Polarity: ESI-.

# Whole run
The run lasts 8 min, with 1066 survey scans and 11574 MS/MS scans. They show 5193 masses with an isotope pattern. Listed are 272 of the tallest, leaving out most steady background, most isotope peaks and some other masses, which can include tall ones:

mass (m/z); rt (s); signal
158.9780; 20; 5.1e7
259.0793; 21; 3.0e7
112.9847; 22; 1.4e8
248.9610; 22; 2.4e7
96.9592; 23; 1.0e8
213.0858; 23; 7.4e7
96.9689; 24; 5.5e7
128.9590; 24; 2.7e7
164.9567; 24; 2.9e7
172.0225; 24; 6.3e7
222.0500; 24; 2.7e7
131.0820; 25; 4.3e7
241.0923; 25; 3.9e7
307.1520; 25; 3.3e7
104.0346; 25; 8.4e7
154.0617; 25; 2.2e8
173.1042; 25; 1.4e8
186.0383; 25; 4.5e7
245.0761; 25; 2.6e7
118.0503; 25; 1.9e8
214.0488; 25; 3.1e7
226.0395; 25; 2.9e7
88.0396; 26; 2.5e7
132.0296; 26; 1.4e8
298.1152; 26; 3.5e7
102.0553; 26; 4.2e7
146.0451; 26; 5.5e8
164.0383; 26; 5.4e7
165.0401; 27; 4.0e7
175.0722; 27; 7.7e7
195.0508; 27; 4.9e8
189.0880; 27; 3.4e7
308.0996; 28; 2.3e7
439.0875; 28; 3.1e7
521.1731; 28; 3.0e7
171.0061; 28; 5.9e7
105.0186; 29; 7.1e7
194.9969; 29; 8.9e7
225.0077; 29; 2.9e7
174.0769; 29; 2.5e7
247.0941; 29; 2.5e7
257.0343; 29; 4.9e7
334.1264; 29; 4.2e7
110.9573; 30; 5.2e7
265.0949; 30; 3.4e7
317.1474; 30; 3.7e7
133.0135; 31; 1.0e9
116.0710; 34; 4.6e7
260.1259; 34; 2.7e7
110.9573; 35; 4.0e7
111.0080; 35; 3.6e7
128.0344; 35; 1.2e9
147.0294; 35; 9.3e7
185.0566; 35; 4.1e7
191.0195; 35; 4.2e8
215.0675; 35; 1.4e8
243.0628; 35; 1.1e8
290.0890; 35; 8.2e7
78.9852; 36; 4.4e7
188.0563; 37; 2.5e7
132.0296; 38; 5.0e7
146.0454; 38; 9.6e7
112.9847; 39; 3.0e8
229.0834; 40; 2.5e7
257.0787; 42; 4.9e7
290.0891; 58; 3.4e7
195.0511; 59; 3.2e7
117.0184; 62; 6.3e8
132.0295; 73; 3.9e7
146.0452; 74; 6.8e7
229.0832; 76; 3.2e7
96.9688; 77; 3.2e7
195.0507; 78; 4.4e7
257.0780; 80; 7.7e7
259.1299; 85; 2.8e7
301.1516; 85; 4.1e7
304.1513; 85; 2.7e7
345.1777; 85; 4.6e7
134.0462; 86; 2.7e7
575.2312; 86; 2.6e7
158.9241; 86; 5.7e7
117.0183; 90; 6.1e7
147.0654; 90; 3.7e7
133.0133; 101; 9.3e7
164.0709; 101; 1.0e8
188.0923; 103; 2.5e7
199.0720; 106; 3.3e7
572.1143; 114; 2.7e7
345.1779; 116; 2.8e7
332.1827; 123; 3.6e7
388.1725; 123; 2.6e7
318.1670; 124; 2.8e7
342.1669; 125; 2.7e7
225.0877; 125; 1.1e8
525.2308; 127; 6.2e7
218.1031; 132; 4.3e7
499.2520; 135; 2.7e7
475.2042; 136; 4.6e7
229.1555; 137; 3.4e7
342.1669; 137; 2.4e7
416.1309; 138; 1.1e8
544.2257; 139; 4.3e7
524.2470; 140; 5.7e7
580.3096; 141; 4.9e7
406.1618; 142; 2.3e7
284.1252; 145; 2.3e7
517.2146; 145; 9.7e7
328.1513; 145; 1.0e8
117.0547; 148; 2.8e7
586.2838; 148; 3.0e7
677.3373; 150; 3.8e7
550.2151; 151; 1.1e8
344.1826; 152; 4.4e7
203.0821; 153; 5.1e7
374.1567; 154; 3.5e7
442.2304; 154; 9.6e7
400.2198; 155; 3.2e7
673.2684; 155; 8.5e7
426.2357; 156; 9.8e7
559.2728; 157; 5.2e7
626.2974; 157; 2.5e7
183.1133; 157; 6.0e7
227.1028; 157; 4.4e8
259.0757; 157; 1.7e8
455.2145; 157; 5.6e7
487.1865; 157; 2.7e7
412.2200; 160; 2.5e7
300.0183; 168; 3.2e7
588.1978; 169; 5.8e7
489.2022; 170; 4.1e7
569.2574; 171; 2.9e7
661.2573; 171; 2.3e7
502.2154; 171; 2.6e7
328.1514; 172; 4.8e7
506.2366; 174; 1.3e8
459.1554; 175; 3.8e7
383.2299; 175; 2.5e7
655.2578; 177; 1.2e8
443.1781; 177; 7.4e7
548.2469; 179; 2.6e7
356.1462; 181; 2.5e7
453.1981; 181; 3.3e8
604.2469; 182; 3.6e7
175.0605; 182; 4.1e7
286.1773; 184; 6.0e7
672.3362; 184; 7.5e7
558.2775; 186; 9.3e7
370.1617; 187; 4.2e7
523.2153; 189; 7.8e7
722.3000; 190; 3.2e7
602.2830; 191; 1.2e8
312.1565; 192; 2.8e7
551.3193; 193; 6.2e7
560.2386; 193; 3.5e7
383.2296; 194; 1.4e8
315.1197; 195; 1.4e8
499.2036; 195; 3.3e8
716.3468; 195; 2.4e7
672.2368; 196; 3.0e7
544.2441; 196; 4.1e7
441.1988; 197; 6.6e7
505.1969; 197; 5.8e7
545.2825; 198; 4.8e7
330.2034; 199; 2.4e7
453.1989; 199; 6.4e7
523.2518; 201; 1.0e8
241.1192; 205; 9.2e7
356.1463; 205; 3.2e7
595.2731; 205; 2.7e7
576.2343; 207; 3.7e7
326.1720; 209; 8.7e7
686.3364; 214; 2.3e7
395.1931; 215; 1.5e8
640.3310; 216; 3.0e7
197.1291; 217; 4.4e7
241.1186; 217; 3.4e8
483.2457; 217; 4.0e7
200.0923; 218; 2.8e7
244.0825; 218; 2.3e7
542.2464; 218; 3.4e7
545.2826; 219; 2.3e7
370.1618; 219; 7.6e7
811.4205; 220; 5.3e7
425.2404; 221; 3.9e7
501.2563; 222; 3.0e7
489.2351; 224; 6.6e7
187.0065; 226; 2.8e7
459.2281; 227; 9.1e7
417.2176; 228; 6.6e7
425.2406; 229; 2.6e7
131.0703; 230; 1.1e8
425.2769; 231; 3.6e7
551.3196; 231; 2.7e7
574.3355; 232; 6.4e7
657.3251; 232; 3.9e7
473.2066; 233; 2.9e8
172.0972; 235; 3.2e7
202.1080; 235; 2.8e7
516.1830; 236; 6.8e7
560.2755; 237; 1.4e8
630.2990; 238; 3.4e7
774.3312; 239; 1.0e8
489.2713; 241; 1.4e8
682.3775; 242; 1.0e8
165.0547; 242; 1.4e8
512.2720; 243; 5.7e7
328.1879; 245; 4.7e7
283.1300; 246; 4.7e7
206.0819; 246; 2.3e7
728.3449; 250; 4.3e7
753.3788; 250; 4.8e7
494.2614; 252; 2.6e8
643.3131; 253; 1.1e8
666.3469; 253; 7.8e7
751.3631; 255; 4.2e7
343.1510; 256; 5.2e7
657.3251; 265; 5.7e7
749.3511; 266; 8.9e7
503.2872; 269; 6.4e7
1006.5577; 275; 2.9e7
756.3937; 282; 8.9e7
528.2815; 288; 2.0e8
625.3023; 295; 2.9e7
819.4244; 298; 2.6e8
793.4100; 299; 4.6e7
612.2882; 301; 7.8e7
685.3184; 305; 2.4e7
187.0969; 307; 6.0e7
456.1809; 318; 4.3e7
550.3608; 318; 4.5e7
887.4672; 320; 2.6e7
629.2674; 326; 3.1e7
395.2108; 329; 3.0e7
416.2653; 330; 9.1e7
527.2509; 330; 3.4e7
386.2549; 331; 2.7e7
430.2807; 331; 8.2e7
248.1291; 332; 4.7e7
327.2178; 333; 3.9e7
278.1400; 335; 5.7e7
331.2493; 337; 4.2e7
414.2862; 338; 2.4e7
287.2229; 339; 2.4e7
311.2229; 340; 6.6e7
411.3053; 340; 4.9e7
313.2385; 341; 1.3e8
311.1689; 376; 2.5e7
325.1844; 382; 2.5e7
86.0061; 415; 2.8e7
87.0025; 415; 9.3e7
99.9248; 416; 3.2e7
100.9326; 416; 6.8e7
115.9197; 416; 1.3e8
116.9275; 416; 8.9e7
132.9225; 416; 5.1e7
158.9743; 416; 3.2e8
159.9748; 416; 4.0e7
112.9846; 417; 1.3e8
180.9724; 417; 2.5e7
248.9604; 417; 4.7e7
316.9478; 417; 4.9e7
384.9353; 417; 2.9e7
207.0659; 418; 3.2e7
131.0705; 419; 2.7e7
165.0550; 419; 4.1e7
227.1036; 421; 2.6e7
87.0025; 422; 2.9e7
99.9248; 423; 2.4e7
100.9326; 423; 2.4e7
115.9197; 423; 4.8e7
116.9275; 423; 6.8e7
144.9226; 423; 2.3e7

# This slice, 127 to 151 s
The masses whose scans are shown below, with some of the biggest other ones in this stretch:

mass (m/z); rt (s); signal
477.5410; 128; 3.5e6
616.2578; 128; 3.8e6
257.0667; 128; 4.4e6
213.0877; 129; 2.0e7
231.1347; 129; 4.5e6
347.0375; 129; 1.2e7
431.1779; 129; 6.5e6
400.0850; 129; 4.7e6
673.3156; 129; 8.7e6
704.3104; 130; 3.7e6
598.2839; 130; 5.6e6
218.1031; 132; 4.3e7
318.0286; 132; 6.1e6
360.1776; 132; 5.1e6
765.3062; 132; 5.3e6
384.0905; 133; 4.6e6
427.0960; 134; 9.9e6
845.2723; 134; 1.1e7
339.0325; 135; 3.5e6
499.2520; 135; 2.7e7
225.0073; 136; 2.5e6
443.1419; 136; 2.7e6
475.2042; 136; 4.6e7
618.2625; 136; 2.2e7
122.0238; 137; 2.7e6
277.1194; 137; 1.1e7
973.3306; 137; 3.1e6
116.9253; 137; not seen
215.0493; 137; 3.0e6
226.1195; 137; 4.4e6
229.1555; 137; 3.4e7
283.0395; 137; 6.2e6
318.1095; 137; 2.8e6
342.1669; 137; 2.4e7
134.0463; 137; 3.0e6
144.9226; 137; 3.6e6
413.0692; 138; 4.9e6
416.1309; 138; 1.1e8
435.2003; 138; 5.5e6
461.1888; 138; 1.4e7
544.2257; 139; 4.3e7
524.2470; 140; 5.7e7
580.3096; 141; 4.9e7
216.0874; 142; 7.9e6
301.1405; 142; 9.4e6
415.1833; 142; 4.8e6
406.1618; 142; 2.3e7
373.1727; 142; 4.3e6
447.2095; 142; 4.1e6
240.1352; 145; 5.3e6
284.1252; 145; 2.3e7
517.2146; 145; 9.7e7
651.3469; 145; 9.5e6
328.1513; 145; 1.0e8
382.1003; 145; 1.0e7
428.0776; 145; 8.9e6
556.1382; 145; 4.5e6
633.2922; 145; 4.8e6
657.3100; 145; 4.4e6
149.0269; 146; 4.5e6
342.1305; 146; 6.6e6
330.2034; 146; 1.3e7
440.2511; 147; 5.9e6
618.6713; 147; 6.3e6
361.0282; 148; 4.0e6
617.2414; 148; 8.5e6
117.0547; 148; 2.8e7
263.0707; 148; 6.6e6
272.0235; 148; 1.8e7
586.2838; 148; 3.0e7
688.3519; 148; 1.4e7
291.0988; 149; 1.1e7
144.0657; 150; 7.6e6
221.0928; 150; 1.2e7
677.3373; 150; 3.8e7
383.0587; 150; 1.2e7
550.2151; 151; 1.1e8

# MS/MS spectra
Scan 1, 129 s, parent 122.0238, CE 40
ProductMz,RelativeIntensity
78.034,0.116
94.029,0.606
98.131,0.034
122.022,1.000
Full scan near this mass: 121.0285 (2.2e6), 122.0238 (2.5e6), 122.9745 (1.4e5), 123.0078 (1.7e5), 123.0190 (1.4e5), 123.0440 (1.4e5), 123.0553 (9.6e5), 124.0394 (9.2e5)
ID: Ion C6H4NO2-, likely [M-H]- of C6H5NO2; structure open. (p = 0.99).
Fragment ions: 122.022 = C6H4NO2- precursor; 94.029 = C5H4NO-; 78.034 = C5H4N-
Candidates for C6H5NO2 [M-H]-, with the chance of each: Isonicotinic acid, O=C(O)c1ccncc1, p=0.24; nicotinic acid, O=C(O)c1cccnc1, p=0.10; 1,4-dihydrofuro[3,4-b]pyrrol-6-one, O=C1OCc2cc[nH]c21, p=0.10; 2-hydroxy-4-iminocyclohexa-2,5-dien-1-one, N=C1C=CC(=O)C(O)=C1, p=0.06; 1H-pyrrole-2,5-dicarbaldehyde, O=Cc1ccc(C=O)[nH]1, p=0.05; other, p=0.45

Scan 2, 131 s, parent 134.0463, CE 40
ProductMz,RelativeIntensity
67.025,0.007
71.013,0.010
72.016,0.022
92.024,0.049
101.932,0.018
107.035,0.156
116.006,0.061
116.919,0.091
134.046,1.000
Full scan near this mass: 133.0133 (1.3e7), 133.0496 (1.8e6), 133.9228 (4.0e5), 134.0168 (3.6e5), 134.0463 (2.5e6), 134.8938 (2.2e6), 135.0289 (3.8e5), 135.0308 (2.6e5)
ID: Ion formula C5H4N5-; adduct and structure open. This scan alone may not settle the call. (p = 0.97).
Fragment ions: 134.046 = C5H4N5- precursor; 107.035 = C4H3N4-; 92.024 = C4H2N3-

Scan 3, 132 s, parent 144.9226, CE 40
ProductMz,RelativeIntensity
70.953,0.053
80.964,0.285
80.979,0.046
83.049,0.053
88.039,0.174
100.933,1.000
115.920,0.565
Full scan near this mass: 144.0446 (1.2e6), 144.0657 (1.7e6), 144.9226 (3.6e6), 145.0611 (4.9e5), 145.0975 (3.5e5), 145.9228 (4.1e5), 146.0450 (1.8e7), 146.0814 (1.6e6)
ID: Likely inorganic or metal-containing ion. (p = 0.80)

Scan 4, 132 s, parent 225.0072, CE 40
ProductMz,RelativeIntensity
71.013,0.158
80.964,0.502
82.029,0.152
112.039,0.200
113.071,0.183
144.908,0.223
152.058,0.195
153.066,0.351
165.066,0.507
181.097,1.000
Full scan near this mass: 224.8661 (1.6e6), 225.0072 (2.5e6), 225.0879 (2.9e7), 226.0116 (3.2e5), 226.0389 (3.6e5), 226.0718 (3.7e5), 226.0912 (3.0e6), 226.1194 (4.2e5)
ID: Best ion formula, uncertain: C6H9O7S-. Another ion of the same compound would help confirm this. The spectrum may be mixed.

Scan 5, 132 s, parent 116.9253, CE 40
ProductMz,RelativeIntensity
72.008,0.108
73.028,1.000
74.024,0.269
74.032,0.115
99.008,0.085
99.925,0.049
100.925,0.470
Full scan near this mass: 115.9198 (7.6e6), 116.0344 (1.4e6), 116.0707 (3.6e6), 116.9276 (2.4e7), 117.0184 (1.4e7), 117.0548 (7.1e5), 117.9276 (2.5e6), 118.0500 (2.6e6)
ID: No confident match or formula.

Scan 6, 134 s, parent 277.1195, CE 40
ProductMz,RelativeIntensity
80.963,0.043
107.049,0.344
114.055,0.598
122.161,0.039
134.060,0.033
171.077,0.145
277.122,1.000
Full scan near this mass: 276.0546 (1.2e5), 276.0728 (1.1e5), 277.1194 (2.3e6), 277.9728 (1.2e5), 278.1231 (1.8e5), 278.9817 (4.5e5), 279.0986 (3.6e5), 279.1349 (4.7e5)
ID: Candidate ion formulas, none certain: C14H17N2O4- 0.70. If right, neutral C14H18N2O4, [M-H]-. If C14H17N2O4-: peaks explained: 171.077 C7H11N2O3-, 134.060 C8H8NO-, 114.055 C5H8NO2-, 107.049 C7H7O-.

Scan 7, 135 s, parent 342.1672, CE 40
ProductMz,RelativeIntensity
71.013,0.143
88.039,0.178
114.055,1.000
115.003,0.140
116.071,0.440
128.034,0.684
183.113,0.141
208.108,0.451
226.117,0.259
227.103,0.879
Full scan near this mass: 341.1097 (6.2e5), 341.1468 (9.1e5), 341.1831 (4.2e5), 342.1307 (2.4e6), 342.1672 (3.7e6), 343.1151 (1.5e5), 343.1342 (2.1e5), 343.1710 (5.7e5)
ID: Tentatively Val-Glu-Pro, CC(C)C(N)C(=O)NC(CCC(=O)O)C(=O)N1CCCC1C(=O)O or a related isomer (C15H25N3O6, [M-H]-). (p = 0.69).
Fragment ions: 227.103 = C10H15N2O4-; 226.117 = C10H16N3O3-; 208.108 = C10H14N3O2-; 183.113 = C9H15N2O2-; 128.034 = C5H6NO3-; 116.071 = C5H10NO2-; 115.003 = C4H3O4-; 114.055 = C5H8NO2-; 88.039 = C3H6NO2-; 71.013 = C3H3O2-

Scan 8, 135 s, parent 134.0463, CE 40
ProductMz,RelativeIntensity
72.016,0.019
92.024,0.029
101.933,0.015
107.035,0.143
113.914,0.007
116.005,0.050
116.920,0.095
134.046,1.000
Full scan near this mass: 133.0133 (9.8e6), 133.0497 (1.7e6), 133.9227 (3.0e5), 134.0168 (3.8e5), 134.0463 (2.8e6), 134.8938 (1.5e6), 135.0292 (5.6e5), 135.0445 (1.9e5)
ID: Ion formula C5H4N5-; adduct and structure open.

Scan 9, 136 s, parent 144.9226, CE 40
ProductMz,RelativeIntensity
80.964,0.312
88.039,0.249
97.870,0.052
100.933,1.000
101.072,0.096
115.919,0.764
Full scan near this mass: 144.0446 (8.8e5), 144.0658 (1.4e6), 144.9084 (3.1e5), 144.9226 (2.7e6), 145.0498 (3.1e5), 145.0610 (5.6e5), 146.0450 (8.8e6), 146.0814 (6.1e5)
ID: Likely inorganic or metal-containing ion. (p = 0.80)

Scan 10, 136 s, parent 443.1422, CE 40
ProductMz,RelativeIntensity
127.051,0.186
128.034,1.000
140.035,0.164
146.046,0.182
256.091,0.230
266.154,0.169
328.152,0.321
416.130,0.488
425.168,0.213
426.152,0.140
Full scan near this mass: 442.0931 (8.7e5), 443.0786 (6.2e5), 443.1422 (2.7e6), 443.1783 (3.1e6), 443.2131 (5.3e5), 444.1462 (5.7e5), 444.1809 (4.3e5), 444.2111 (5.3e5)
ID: Mass differences fit HCN to 416.130. By mass alone: 140.035 C6H6NO3-, 128.034 C5H6NO3-. The spectrum may be mixed.

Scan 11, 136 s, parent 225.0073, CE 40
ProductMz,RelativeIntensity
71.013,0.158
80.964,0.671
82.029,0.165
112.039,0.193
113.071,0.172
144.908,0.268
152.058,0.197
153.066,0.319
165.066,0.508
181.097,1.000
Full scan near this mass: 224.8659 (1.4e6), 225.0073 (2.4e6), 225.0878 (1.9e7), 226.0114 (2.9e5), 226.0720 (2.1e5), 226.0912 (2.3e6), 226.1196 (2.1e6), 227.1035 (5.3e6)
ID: Best ion formula, uncertain: C6H9O7S-. Another ion of the same compound would help confirm this. The spectrum may be mixed.

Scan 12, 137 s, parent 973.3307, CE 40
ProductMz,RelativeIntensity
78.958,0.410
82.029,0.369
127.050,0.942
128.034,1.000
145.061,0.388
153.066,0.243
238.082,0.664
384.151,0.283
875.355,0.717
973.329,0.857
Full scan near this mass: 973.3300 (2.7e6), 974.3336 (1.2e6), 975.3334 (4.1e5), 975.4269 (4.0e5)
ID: By mass alone: 128.034 C5H6NO3-, 82.029 C4H4NO-.

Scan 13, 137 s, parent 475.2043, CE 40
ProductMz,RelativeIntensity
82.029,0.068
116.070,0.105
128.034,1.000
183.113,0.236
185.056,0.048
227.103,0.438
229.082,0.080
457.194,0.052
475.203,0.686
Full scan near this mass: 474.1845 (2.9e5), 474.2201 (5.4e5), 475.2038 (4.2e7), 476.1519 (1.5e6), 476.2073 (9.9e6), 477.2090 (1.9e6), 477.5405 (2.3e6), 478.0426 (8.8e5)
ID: Ion C19H31N4O10-, likely [M-H]- of C19H32N4O10; structure open. (p = 0.99).
Fragment ions: 475.203 = C19H31N4O10- precursor; 457.194 = C19H29N4O9-; 229.082 = C9H13N2O5-; 227.103 = C10H15N2O4-; 185.056 = C7H9N2O4-; 183.113 = C9H15N2O2-; 128.034 = C5H6NO3-; 116.070 = C5H10NO2-; 82.029 = C4H4NO-
Candidates for C19H32N4O10 [M-H]-, with the chance of each: CC(C)C(NC(=O)C(CCC(=O)O)NC(=O)C(CCC(=O)O)NC(=O)C(N)C(C)O)C(=O)O (in silico), p=0.19; other, p=0.81

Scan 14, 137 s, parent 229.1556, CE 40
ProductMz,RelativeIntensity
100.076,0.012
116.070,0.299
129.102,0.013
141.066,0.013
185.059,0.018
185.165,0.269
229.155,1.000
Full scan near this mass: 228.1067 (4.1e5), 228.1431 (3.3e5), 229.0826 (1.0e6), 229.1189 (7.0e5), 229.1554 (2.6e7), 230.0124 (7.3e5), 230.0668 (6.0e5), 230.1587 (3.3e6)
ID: Ion formula C11H21N2O3-; adduct and structure open. (p = 1.00). Likely class: Carboxylic acids and derivatives.
Fragment ions: 229.155 = C11H21N2O3- precursor; 185.165 = C10H21N2O-; 141.066 = C6H9N2O2-; 129.102 = C6H13N2O-; 116.070 = C5H10NO2-; 100.076 = C5H10NO-

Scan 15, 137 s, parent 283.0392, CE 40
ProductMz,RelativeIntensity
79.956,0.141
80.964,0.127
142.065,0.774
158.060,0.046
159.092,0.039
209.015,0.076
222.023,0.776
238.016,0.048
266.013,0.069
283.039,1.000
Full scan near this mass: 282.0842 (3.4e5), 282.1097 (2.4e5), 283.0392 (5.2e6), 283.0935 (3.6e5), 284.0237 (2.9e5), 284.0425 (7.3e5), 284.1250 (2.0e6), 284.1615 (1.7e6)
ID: Ion C11H11N2O5S-, likely [M-H]- of C11H12N2O5S; structure open. (p = 0.99).
Fragment ions: 283.039 = C11H11N2O5S- precursor; 238.016 = C10H8NO4S-; 222.023 = C10H8NO3S-; 159.092 = C10H11N2-; 158.060 = C10H8NO-; 142.065 = C10H8N-; 80.964 = HO3S-
Candidates for C11H12N2O5S [M-H]-, with the chance of each: 2-amino-3-(2-sulfo-1H-indol-3-yl)propanoic acid, NC(Cc1c(S(=O)(=O)O)[nH]c2ccccc12)C(=O)O, p=0.13; 2-amino-3-(1-sulfoindol-3-yl)propanoic acid, NC(Cc1cn(S(=O)(=O)O)c2ccccc12)C(=O)O, p=0.10; NC(Cc1c[nH]c2ccc(S(=O)(=O)O)cc12)C(=O)O (in silico), p=0.07; other, p=0.70

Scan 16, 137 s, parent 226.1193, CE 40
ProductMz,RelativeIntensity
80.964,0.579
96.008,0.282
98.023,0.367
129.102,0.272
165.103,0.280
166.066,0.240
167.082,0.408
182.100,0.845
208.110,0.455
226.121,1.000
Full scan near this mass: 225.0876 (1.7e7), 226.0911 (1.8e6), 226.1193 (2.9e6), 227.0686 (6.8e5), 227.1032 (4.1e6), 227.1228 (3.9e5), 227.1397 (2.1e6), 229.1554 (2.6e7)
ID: By mass alone: 96.008 C4H2NO2-.

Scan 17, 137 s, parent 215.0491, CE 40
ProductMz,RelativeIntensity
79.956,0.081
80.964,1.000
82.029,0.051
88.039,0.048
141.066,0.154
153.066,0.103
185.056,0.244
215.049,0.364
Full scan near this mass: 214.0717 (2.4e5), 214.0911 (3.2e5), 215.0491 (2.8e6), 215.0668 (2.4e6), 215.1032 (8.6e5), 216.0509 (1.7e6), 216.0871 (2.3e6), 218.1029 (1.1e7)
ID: Unassigned. The spectrum may be mixed.

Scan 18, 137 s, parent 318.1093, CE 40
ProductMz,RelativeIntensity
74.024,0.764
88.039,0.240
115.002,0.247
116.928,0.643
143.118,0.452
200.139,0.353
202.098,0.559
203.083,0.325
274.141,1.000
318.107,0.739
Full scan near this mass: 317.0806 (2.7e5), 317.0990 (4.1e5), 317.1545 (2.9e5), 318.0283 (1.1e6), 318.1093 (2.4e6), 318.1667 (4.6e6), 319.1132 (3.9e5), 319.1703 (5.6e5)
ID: Ion C15H16N3O5-, likely [M-H]- of C15H17N3O5; structure open. The spectrum may be mixed.

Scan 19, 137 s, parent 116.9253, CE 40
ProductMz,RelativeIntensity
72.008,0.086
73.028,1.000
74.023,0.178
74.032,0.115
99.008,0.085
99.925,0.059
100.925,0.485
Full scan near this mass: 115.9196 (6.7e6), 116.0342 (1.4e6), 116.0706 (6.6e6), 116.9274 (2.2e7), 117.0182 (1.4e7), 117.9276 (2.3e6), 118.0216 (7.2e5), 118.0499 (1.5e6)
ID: No annotation.

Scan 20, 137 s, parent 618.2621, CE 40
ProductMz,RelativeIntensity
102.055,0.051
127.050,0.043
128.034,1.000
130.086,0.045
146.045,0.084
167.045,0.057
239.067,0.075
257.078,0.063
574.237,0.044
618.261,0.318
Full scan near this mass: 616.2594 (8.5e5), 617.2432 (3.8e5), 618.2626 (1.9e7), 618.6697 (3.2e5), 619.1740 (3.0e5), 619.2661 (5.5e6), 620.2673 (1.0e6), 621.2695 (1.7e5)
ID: Ion C25H40N5O13-, likely [M-H]- of C25H41N5O13; structure open. (p = 0.97).
Fragment ions: 618.261 = C25H40N5O13- precursor; 239.067 = C10H11N2O5-; 167.045 = C7H7N2O3-; 130.086 = C6H12NO2-; 128.034 = C5H6NO3-; 127.050 = C5H7N2O2-; 102.055 = C4H8NO2-

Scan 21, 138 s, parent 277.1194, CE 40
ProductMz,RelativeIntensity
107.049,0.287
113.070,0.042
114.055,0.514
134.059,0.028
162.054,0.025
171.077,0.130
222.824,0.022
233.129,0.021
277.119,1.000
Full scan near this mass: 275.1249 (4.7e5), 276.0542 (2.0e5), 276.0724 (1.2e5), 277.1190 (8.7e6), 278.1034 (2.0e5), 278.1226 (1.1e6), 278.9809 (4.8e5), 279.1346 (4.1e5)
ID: Likely tyrosyl-proline, NC(Cc1ccc(O)cc1)C(=O)N1CCCC1C(=O)O or a close isomer (C14H18N2O4, [M-H]-). (p = 0.89).
Fragment ions: 277.119 = C14H17N2O4- precursor; 233.129 = C13H17N2O2-; 171.077 = C7H11N2O3-; 162.054 = C9H8NO2-; 134.059 = C8H8NO-; 114.055 = C5H8NO2-; 113.070 = C5H9N2O-; 107.049 = C7H7O-

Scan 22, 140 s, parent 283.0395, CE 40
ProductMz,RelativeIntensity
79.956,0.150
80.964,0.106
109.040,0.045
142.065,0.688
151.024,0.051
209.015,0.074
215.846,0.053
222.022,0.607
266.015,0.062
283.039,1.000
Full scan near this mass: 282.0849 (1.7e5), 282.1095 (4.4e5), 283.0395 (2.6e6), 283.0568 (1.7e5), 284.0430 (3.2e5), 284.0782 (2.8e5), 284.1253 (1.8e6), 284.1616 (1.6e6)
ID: Ion C11H11N2O5S-, likely [M-H]- of C11H12N2O5S; structure open. (p = 0.99).
Fragment ions: 283.039 = C11H11N2O5S- precursor; 222.022 = C10H8NO3S-; 142.065 = C10H8N-; 109.040 = C5H5N2O-; 80.964 = HO3S-
Candidates for C11H12N2O5S [M-H]-, with the chance of each: 2-amino-3-(2-sulfo-1H-indol-3-yl)propanoic acid, NC(Cc1c(S(=O)(=O)O)[nH]c2ccccc12)C(=O)O, p=0.13; 2-amino-3-(1-sulfoindol-3-yl)propanoic acid, NC(Cc1cn(S(=O)(=O)O)c2ccccc12)C(=O)O, p=0.10; NC(Cc1c[nH]c2ccc(S(=O)(=O)O)cc12)C(=O)O (in silico), p=0.07; other, p=0.70

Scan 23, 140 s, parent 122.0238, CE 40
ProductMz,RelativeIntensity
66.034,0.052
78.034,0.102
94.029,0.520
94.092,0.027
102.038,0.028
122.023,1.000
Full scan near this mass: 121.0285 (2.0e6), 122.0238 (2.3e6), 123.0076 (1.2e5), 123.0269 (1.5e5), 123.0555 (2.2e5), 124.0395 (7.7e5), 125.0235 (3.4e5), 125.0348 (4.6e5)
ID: Ion C6H4NO2-, likely [M-H]- of C6H5NO2; structure open. (p = 0.99).
Fragment ions: 122.023 = C6H4NO2- precursor; 94.029 = C5H4NO-; 78.034 = C5H4N-; 66.034 = C4H4N-
Candidates for C6H5NO2 [M-H]-, with the chance of each: Isonicotinic acid, O=C(O)c1ccncc1, p=0.24; nicotinic acid, O=C(O)c1cccnc1, p=0.10; 1,4-dihydrofuro[3,4-b]pyrrol-6-one, O=C1OCc2cc[nH]c21, p=0.10; 2-hydroxy-4-iminocyclohexa-2,5-dien-1-one, N=C1C=CC(=O)C(O)=C1, p=0.06; 1H-pyrrole-2,5-dicarbaldehyde, O=Cc1ccc(C=O)[nH]1, p=0.05; other, p=0.45

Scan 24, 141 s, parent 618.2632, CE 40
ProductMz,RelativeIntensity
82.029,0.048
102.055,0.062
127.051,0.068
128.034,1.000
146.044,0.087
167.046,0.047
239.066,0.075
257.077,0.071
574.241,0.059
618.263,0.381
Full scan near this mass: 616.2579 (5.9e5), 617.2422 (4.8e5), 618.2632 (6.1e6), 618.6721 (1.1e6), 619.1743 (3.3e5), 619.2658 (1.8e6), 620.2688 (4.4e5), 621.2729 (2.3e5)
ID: Ion C25H40N5O13-, likely [M-H]- of C25H41N5O13; structure open. (p = 0.97).
Fragment ions: 618.263 = C25H40N5O13- precursor; 239.066 = C10H11N2O5-; 167.046 = C7H7N2O3-; 146.044 = C5H8NO4-; 128.034 = C5H6NO3-; 127.051 = C5H7N2O2-; 102.055 = C4H8NO2-; 82.029 = C4H4NO-

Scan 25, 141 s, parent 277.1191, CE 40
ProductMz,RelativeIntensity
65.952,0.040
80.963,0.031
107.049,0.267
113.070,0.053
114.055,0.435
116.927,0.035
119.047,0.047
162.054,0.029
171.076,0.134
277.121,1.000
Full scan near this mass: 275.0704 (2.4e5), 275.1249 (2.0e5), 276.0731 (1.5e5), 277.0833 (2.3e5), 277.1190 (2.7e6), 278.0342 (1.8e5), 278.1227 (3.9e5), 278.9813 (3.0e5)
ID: Candidate ion formulas, none certain: C14H17N2O4- 0.89. If right, neutral C14H18N2O4, [M-H]-. If C14H17N2O4-: assigned ions: 171.076 C7H11N2O3-, 162.054 C9H8NO2-, 114.055 C5H8NO2-, 113.070 C5H9N2O-, 107.049 C7H7O-.

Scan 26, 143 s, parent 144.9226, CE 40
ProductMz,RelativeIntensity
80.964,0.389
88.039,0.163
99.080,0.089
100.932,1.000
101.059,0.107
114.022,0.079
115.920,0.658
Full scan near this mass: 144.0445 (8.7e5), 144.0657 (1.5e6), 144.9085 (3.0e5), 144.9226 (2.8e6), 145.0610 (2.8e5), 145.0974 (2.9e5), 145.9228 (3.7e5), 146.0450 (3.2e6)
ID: Likely inorganic or metal-containing ion. (p = 0.80)

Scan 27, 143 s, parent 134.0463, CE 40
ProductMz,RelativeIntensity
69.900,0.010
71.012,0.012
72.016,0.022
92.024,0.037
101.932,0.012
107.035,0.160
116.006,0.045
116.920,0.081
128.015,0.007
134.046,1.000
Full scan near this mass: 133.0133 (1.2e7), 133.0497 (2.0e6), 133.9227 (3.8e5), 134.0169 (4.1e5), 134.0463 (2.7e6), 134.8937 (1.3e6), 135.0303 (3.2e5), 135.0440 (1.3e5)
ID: Ion formula C5H4N5-; adduct and structure open. This scan alone may not settle the call. (p = 0.98).
Fragment ions: 134.046 = C5H4N5- precursor; 107.035 = C4H3N4-; 92.024 = C4H2N3-

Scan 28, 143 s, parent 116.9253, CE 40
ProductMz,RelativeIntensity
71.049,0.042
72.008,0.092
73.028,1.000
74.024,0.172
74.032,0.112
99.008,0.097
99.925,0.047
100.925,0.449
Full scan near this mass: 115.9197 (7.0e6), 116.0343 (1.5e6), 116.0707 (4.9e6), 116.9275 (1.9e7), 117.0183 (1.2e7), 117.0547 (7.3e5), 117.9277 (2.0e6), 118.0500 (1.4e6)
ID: No confident match or formula.

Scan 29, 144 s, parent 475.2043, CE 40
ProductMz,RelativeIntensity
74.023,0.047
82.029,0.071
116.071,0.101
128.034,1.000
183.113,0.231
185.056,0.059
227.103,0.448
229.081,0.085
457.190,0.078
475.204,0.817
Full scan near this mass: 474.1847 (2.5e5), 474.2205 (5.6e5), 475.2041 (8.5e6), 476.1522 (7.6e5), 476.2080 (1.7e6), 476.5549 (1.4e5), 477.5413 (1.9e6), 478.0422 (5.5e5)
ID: Ion formula C19H31N4O10-; adduct and structure open. (p = 1.00).
Fragment ions: 475.204 = C19H31N4O10- precursor; 457.190 = C19H29N4O9-; 229.081 = C9H13N2O5-; 227.103 = C10H15N2O4-; 185.056 = C7H9N2O4-; 183.113 = C9H15N2O2-; 128.034 = C5H6NO3-; 116.071 = C5H10NO2-; 82.029 = C4H4NO-; 74.023 = C2H4NO2-

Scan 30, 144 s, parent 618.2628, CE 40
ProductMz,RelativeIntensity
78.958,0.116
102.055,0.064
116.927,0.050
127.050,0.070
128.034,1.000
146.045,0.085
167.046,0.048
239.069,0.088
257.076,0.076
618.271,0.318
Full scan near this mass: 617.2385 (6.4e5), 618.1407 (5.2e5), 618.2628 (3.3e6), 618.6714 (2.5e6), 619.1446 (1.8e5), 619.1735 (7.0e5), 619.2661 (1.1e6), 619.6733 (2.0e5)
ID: Ion C25H40N5O13-, likely [M-H]- of C25H41N5O13; structure open. (p = 0.96).
Fragment ions: 257.076 = C10H13N2O6-; 239.069 = C15H11O3-; 167.046 = C7H7N2O3-; 128.034 = C5H6NO3-; 127.050 = C5H7N2O2-; 102.055 = C4H8NO2-

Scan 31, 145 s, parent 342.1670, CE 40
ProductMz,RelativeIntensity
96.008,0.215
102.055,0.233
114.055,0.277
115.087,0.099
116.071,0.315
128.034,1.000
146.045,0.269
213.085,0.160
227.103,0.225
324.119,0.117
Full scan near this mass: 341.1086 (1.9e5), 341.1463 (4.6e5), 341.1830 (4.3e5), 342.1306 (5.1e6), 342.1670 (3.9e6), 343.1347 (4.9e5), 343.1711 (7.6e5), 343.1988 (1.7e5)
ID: Ion C15H24N3O6-, likely [M-H]- of C15H25N3O6; structure open. (p = 0.99).
Fragment ions: 227.103 = C10H15N2O4-; 213.085 = C9H13N2O4-; 146.045 = C5H8NO4-; 128.034 = C5H6NO3-; 116.071 = C5H10NO2-; 115.087 = C5H11N2O-; 114.055 = C5H8NO2-; 102.055 = C4H8NO2-; 96.008 = C4H2NO2-

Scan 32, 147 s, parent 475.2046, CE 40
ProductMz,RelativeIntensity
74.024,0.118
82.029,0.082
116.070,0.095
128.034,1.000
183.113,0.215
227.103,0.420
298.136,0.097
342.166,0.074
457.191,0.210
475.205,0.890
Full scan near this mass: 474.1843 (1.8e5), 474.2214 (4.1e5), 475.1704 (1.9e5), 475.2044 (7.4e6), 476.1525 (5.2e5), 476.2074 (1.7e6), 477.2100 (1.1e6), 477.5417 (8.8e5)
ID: Ion formula C19H31N4O10-; adduct and structure open. (p = 1.00).
Fragment ions: 475.205 = C19H31N4O10- precursor; 457.191 = C19H29N4O9-; 227.103 = C10H15N2O4-; 183.113 = C9H15N2O2-; 128.034 = C5H6NO3-; 116.070 = C5H10NO2-; 82.029 = C4H4NO-; 74.024 = C2H4NO2-

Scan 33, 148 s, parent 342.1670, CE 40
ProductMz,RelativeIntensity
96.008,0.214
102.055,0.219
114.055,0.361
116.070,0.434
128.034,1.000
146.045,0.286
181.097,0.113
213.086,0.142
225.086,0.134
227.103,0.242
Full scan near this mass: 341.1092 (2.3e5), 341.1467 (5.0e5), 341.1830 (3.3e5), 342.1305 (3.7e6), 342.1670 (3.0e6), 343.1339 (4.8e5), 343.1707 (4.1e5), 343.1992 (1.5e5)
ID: Ion C15H24N3O6-, likely [M-H]- of C15H25N3O6; structure open. (p = 0.99).
Fragment ions: 227.103 = C10H15N2O4-; 225.086 = C10H13N2O4-; 213.086 = C9H13N2O4-; 181.097 = C9H13N2O2-; 146.045 = C5H8NO4-; 128.034 = C5H6NO3-; 116.070 = C5H10NO2-; 114.055 = C5H8NO2-; 102.055 = C4H8NO2-; 96.008 = C4H2NO2-

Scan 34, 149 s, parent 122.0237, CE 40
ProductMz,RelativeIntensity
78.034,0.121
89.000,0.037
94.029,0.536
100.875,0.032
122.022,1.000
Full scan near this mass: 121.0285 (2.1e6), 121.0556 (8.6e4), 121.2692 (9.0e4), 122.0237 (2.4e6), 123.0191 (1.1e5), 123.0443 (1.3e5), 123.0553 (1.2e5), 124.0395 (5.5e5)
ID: Ion C6H4NO2-, likely [M-H]- of C6H5NO2; structure open. (p = 0.73).
Fragment ions: 122.022 = C6H4NO2- precursor; 94.029 = C5H4NO-; 78.034 = C5H4N-

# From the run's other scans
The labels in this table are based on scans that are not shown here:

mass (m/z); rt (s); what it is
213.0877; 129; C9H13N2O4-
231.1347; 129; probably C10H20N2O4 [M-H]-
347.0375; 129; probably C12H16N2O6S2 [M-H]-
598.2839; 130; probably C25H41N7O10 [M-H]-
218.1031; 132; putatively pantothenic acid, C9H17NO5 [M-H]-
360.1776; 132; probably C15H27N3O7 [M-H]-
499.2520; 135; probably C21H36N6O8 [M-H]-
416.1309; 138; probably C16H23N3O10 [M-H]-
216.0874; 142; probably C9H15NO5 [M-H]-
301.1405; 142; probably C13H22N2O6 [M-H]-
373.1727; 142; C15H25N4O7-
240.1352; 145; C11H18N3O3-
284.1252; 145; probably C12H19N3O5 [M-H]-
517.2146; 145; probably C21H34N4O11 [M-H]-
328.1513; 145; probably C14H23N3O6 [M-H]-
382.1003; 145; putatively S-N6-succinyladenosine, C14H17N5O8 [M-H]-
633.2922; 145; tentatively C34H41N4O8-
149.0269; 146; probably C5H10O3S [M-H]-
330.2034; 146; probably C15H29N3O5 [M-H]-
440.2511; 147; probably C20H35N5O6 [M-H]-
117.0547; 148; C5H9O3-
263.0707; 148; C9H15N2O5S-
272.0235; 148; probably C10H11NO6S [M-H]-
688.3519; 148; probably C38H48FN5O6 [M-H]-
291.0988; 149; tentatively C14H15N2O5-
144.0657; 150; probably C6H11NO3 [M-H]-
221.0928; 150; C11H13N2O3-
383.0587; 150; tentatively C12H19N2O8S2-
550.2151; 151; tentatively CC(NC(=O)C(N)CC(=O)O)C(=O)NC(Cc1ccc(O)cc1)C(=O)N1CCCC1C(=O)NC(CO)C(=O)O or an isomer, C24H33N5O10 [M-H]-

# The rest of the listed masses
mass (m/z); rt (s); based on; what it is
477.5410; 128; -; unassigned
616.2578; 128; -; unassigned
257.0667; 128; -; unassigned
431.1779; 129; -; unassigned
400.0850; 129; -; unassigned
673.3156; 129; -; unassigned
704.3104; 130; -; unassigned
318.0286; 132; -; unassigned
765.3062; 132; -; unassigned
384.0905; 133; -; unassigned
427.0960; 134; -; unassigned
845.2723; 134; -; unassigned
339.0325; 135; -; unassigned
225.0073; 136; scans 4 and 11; tentatively C6H9O7S- (the spectrum may be mixed)
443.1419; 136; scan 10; unassigned
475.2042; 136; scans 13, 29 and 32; probably C19H32N4O10 [M-H]-
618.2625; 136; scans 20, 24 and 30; probably C25H41N5O13 [M-H]-
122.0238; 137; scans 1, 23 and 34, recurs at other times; probably C6H5NO2 [M-H]- (perhaps background, or a peak's tail)
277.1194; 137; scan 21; likely tyrosyl-proline or an isomer, C14H18N2O4 [M-H]-
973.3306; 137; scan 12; unassigned
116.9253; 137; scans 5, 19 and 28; unassigned
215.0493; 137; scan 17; unassigned
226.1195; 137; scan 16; unassigned
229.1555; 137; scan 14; C11H21N2O3-
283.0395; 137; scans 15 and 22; probably C11H12N2O5S [M-H]-
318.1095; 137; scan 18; probably C15H17N3O5 [M-H]- (the spectrum may be mixed)
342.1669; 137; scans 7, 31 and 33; tentatively Val-Glu-Pro or an isomer, C15H25N3O6 [M-H]-
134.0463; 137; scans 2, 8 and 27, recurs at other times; probably C5H4N5- (perhaps background, or a peak's tail)
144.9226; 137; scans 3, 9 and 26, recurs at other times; probably an inorganic or metal-containing ion (perhaps background, or a peak's tail)
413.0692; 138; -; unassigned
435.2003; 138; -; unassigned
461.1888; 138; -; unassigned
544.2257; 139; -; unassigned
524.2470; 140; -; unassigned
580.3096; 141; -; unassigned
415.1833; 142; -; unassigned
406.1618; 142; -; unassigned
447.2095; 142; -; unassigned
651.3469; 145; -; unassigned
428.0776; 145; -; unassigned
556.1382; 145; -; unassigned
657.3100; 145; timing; probably [2M-H]- of the molecule that gives 328.1513 (C14H23N3O6)
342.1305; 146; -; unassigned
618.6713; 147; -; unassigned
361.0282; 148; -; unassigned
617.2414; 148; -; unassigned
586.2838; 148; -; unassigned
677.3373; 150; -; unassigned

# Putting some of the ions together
- At 145 s, 2 masses probably come from one molecule, C14H23N3O6: 328.1513 [M-H]- and 657.3100 [2M-H]-.